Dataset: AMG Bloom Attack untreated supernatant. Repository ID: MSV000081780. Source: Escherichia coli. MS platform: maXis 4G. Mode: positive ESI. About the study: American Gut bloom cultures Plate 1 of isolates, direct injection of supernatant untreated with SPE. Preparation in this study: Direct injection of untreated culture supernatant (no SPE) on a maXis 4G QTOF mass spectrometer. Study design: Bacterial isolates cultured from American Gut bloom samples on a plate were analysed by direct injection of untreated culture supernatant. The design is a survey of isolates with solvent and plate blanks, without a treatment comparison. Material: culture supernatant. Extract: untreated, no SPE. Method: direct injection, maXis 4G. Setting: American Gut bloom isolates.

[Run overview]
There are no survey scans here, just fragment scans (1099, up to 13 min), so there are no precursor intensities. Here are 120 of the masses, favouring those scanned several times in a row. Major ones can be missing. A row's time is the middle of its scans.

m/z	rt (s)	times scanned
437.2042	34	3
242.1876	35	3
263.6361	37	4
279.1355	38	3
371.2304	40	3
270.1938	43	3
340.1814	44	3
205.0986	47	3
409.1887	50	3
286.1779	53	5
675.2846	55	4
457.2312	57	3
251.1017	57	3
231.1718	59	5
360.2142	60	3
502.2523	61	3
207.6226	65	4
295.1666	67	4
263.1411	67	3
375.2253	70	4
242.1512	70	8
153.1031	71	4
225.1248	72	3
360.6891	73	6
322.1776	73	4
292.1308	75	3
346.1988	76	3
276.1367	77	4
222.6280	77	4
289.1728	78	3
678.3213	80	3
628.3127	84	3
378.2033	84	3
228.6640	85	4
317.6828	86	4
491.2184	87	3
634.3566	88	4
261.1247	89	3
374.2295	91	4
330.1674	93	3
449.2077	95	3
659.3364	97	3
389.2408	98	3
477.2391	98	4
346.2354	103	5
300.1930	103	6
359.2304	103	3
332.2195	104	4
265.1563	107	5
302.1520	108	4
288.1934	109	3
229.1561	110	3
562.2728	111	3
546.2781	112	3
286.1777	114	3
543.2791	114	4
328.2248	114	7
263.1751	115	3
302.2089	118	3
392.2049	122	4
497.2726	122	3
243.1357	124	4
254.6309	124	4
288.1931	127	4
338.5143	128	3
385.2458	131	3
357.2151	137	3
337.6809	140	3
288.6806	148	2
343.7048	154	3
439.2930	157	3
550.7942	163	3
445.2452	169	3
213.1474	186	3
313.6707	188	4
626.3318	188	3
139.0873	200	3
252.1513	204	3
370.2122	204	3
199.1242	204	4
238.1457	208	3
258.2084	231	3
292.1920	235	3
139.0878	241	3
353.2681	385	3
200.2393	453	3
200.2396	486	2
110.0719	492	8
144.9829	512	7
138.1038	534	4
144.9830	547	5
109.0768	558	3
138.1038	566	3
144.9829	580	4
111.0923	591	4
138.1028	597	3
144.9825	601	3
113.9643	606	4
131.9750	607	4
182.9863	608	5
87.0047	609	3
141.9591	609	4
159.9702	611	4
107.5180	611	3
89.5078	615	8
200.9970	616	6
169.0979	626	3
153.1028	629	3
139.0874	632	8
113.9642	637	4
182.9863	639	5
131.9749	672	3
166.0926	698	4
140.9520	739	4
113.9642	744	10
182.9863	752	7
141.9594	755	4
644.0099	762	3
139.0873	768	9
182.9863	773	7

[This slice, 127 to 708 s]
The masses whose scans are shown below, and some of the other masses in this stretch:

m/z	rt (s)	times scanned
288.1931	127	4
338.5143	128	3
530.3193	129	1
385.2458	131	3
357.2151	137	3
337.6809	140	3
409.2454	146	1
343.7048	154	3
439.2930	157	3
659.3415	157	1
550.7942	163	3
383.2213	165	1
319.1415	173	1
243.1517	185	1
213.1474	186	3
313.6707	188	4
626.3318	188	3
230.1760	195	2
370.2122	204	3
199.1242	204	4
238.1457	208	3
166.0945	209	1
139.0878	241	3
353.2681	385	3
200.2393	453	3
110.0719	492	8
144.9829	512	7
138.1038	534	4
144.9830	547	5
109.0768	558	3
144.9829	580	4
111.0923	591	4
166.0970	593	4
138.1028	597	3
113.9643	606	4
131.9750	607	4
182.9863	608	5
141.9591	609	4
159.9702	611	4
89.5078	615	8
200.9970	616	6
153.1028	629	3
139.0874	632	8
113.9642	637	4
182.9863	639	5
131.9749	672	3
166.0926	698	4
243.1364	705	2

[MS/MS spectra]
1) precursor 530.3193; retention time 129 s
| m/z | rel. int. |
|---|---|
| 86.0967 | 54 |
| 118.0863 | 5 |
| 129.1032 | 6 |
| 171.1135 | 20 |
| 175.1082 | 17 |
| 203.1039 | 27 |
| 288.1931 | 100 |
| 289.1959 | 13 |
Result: Likely formula C24H43N5O8 ([M+H]+, ion C24H44N5O8+). Confidence 0.97.
Annotated peaks: 86.0967: C5H12N+; 118.0863: C5H12NO2+; 129.1032: C6H13N2O+; 171.1135: C8H15N2O2+; 175.1082: C7H15N2O3+; 203.1039: C8H15N2O4+; 288.1931: C13H26N3O4+

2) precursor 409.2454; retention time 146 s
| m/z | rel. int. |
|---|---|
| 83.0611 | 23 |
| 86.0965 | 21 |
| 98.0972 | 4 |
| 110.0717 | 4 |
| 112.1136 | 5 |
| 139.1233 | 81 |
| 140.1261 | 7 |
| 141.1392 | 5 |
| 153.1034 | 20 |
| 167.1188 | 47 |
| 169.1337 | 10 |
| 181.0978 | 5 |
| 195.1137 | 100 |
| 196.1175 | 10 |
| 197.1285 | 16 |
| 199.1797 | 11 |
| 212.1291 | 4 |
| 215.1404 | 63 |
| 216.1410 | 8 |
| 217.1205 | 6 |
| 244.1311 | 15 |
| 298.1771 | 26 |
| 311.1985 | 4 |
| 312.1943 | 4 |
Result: Likely formula C20H32N4O5 ([M+H]+, ion C20H33N4O5+). Confidence 0.96. Class: Carboxylic acids and derivatives.
Ranked candidates for C20H32N4O5 [M+H]+: CC(C)C(NC(=O)C1CCCN1C(=O)C1CCCN1C(=O)C1CCCN1)C(=O)O (in silico), p=0.07; CC(C)C(NC(=O)C1CCCN1C(=O)C1CCCN1)C(=O)N1CCCC1C(=O)O (in silico), p=0.05; other, p=0.88
Annotated peaks: 83.0611: C4H7N2+; 86.0965: C5H12N+; 98.0972: C6H12N+; 110.0717: C5H8N3+; 139.1233: C8H15N2+; 141.1392: C8H17N2+; 153.1034: C8H13N2O+; 167.1188: C9H15N2O+; 169.1337: C9H17N2O+; 181.0978: C9H13N2O2+; 195.1137: C10H15N2O2+; 197.1285: C10H17N2O2+; 212.1291: C11H18NO3+; 215.1404: C10H19N2O3+; 217.1205: C9H17N2O4+; 244.1311: C10H18N3O4+; 298.1771: C14H24N3O4+; 311.1985: C16H27N2O4+ loss of C4H6N2O

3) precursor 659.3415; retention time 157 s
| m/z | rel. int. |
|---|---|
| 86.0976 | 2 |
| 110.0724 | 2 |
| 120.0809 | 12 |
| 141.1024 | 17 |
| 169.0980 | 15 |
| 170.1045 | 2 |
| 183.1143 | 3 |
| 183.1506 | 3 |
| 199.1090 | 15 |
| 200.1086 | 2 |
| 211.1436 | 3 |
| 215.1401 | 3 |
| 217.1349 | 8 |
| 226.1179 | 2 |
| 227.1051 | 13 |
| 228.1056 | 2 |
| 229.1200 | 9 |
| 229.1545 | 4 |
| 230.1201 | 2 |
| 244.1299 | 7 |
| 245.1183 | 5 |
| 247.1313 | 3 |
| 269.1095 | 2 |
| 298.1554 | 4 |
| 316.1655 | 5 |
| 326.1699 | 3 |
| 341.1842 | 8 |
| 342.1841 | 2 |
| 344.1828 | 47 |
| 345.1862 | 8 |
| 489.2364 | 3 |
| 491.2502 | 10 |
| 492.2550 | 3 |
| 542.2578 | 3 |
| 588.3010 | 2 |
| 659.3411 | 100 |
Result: Likely formula C32H46N6O9 ([M+H]+, ion C32H47N6O9+). Confidence 0.96.
Ranked candidates for C32H46N6O9 [M+H]+: CC(N)C(=O)N1CCCC1C(=O)NC(Cc1ccccc1)C(=O)N1CCCC1C(=O)NC(CCC(=O)O)C(=O)NC(C(=O)O)C(C)C (in silico), p=0.23; other, p=0.77
Annotated peaks: 86.0976: C5H12N+; 110.0724: C5H8N3+; 120.0809: C8H10N+; 141.1024: C7H13N2O+; 169.0980: C8H13N2O2+; 170.1045: C6H12N5O+; 183.1143: C9H15N2O2+; 183.1506: C10H19N2O+; 199.1090: C9H15N2O3+; 200.1086: C13H14NO+; 215.1401: C10H19N2O3+; 217.1349: C13H17N2O+; 227.1051: C11H11N6+; 229.1545: C11H21N2O3+; 244.1299: C10H18N3O4+; 245.1183: C15H17O3+; 298.1554: C17H20N3O2+; 341.1842: C15H25N4O5+; 344.1828: C15H26N3O6+; 489.2364: C24H33N4O7+; 659.3411: C32H47N6O9+ (precursor)

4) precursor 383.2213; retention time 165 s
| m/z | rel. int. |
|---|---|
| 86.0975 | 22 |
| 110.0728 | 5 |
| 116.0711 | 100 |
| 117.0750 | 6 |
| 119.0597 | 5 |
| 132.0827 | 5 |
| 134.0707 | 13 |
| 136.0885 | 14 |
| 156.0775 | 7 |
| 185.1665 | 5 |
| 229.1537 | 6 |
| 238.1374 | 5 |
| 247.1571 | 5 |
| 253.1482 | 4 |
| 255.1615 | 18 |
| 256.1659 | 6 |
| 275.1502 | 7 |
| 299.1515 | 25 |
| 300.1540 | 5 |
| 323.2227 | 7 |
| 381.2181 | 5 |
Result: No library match. Formula: undetermined. By mass alone: 116.0711 C5H10NO2+, 86.0975 C5H12N+. Possible markers: 86.0975 (leucine or isoleucine immonium).

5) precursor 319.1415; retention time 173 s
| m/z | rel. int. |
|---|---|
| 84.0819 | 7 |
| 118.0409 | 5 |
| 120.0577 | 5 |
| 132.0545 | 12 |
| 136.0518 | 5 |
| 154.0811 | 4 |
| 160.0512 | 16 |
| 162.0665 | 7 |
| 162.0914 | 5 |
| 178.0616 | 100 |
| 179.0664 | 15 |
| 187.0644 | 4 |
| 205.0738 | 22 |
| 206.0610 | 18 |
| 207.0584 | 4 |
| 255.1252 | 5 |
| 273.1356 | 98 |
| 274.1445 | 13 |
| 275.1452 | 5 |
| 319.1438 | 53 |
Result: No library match. Ranked ion formulas (unconfirmed): C15H19N4O4+ 0.63. Top candidate: [M+H]+ of C15H18N4O4. Under C15H19N4O4+: peaks explained: 273.1356 C14H17N4O2+, 255.1252 C14H15N4O+, 206.0610 C14H8NO+, 205.0738 C9H9N4O2+, 178.0616 C8H8N3O2+, 162.0914 C10H12NO+, 162.0665 C8H8N3O+, 160.0512 C8H6N3O+, 136.0518 C6H6N3O+, 118.0409 C6H4N3+, 84.0819 C5H10N+. Neutral losses: CH2O2 to 273.1356.

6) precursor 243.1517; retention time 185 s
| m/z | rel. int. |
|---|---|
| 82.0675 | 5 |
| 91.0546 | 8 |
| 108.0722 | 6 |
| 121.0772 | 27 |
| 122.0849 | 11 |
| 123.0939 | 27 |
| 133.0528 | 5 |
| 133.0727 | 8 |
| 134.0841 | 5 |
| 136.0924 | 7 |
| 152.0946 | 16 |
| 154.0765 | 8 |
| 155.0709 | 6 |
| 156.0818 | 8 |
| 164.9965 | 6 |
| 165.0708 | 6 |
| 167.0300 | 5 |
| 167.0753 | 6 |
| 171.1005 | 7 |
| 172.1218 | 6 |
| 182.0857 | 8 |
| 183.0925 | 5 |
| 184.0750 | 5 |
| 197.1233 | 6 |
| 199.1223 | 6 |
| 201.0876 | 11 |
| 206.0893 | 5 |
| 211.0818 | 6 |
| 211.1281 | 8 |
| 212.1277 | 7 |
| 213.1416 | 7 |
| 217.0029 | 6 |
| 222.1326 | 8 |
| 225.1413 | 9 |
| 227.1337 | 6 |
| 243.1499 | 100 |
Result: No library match. Formula: undetermined. Neutral losses: H2O to 225.1413, CH2O to 213.1416. By mass alone: 156.0818 C11H10N+.

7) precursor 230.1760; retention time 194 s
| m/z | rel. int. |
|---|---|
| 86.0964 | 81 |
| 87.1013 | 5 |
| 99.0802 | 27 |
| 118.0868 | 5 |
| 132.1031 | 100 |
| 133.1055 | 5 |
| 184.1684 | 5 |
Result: Likely formula C12H23NO3 ([M+H]+, ion C12H24NO3+). Confidence 0.98. Class: Carboxylic acids and derivatives.
Annotated peaks: 86.0964: C5H12N+; 99.0802: C6H11O+; 118.0868: C5H12NO2+; 132.1031: C6H14NO2+ loss of C6H10O

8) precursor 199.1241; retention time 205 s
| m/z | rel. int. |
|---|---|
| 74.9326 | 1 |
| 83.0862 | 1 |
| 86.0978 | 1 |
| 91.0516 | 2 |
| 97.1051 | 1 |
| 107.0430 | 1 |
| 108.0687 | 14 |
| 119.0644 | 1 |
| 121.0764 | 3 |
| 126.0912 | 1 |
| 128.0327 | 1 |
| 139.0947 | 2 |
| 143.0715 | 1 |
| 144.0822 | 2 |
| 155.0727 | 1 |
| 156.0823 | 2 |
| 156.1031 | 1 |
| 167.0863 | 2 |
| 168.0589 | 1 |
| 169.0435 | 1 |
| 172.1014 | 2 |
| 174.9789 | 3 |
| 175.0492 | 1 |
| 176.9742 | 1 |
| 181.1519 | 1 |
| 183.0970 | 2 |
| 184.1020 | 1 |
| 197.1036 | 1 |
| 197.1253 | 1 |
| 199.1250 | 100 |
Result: Likely formula C13H14N2 ([M+H]+, ion C13H15N2+). Confidence 0.94.
Ranked candidates for C13H14N2 [M+H]+: 2-methyl-3-(2-phenylethyl)pyrazine, Cc1nccnc1CCc1ccccc1, p=0.14; other, p=0.86
Annotated peaks: 83.0862: C6H11+; 108.0687: C6H8N2+•; 121.0764: C7H9N2+ loss of C6H6; 144.0822: C10H10N+ loss of C3H5N; 156.0823: C11H10N+ loss of C2H5N; 199.1250: C13H15N2+ (precursor)

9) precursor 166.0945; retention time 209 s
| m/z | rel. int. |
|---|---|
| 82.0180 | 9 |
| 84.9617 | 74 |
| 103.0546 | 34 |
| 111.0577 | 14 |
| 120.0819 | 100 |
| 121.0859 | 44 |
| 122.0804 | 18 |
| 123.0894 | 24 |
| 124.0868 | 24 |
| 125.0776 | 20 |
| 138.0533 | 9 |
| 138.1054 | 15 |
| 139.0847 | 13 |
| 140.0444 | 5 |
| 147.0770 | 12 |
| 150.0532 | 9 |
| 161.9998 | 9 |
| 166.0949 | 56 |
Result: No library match. Formula: undetermined. Neutral losses: HCN to 139.0847, HNCO to 123.0894. By mass alone: 124.0868 C6H10N3+.

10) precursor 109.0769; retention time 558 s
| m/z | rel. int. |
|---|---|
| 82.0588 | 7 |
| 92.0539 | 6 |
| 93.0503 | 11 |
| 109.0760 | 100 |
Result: Tentative composition C6H9N2+. This scan alone may not settle the call.

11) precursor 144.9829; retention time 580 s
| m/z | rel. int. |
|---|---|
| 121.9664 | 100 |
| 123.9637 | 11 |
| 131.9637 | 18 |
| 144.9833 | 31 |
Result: Likely inorganic or metal-containing ion. Confidence 0.80.

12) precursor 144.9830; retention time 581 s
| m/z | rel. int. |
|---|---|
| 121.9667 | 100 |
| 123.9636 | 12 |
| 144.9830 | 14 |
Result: Likely inorganic or metal-containing ion. Confidence 0.80.

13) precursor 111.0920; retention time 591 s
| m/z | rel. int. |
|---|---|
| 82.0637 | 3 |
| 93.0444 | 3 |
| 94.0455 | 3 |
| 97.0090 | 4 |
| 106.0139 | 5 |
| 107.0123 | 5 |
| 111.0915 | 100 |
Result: Tentative composition C6H11N2+.

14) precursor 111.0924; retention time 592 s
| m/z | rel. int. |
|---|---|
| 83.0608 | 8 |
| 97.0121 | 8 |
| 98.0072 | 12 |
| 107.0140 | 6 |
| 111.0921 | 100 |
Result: Tentative composition C6H11N2+. This scan alone may not settle the call.

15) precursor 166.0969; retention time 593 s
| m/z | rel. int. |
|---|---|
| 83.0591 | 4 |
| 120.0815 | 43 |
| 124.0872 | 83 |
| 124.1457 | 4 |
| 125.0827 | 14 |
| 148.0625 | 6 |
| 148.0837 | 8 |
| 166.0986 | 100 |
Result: Likely formula C8H11N3O ([M+H]+, ion C8H12N3O+). This scan alone may not settle the call. Confidence 0.78.
Annotated peaks: 124.0872: C6H10N3+ loss of C2H2O; 166.0986: C8H12N3O+ (precursor)

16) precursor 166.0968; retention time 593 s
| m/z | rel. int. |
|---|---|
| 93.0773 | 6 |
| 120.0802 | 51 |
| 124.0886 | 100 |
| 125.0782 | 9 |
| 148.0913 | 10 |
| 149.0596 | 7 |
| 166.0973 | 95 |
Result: Likely formula C8H11N3O ([M+H]+, ion C8H12N3O+).

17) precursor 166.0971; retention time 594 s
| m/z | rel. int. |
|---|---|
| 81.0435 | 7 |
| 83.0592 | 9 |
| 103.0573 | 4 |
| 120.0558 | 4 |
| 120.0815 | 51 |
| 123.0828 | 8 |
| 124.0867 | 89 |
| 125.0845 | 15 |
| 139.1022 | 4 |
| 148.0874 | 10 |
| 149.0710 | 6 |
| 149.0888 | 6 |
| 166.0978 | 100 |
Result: Likely formula C8H11N3O ([M+H]+, ion C8H12N3O+). Confidence 0.80.
Ranked candidates for C8H11N3O [M+H]+: N-(4,6-dimethylpyrimidin-2-yl)acetamide, CC(=O)Nc1nc(C)cc(C)n1, p=0.10; other, p=0.90
Annotated peaks: 120.0558: C6H6N3+ loss of C2H6O; 124.0867: C6H10N3+ loss of C2H2O; 148.0874: C8H10N3+ loss of H2O; 149.0710: C8H9N2O+ loss of NH3; 166.0978: C8H12N3O+ (precursor)

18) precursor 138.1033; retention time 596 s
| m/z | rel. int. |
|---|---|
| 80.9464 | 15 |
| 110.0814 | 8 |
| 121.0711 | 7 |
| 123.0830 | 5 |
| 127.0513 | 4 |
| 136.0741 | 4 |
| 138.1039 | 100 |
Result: Tentative composition C7H12N3+. This scan alone may not settle the call.

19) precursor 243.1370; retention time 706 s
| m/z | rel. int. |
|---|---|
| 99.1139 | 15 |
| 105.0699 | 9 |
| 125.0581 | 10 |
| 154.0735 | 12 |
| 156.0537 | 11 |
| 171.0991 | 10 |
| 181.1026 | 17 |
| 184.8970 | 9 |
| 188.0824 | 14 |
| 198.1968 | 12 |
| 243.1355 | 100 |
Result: Tentative composition C14H20NaO2+.

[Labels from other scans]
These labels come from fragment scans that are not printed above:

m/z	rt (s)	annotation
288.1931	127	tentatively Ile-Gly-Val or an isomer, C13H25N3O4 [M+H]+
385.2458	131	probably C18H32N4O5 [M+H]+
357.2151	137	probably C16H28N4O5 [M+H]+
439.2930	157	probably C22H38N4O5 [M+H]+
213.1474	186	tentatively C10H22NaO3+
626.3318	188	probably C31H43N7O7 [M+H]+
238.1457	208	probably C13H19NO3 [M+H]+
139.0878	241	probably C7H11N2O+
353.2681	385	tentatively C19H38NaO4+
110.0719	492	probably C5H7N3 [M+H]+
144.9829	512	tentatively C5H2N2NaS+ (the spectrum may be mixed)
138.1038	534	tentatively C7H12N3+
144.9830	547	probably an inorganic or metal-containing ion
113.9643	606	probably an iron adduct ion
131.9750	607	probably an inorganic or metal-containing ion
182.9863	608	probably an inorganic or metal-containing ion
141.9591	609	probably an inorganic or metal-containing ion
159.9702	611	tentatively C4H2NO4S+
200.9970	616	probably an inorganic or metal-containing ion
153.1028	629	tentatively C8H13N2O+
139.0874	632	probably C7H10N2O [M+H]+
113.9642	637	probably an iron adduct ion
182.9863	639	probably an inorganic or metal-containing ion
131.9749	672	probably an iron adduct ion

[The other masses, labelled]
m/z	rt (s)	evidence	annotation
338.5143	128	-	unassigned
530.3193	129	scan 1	probably C24H43N5O8 [M+H]+
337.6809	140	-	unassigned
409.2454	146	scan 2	probably C20H32N4O5 [M+H]+
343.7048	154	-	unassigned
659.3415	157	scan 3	probably C32H46N6O9 [M+H]+
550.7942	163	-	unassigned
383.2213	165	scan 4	unassigned
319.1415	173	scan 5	unassigned
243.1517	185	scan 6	unassigned
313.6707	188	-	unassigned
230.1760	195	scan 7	probably C12H23NO3 [M+H]+
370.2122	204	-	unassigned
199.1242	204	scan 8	probably C13H14N2 [M+H]+
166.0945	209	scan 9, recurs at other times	unassigned (perhaps background, or a peak's tail)
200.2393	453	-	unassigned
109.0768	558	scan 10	tentatively C6H9N2+
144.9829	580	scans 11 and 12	probably an inorganic or metal-containing ion
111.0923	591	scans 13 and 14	tentatively C6H11N2+
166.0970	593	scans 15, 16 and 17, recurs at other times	probably C8H11N3O [M+H]+ (perhaps background, or a peak's tail)
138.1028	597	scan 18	tentatively C7H12N3+
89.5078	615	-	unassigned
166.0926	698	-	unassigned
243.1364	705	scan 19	tentatively C14H20NaO2+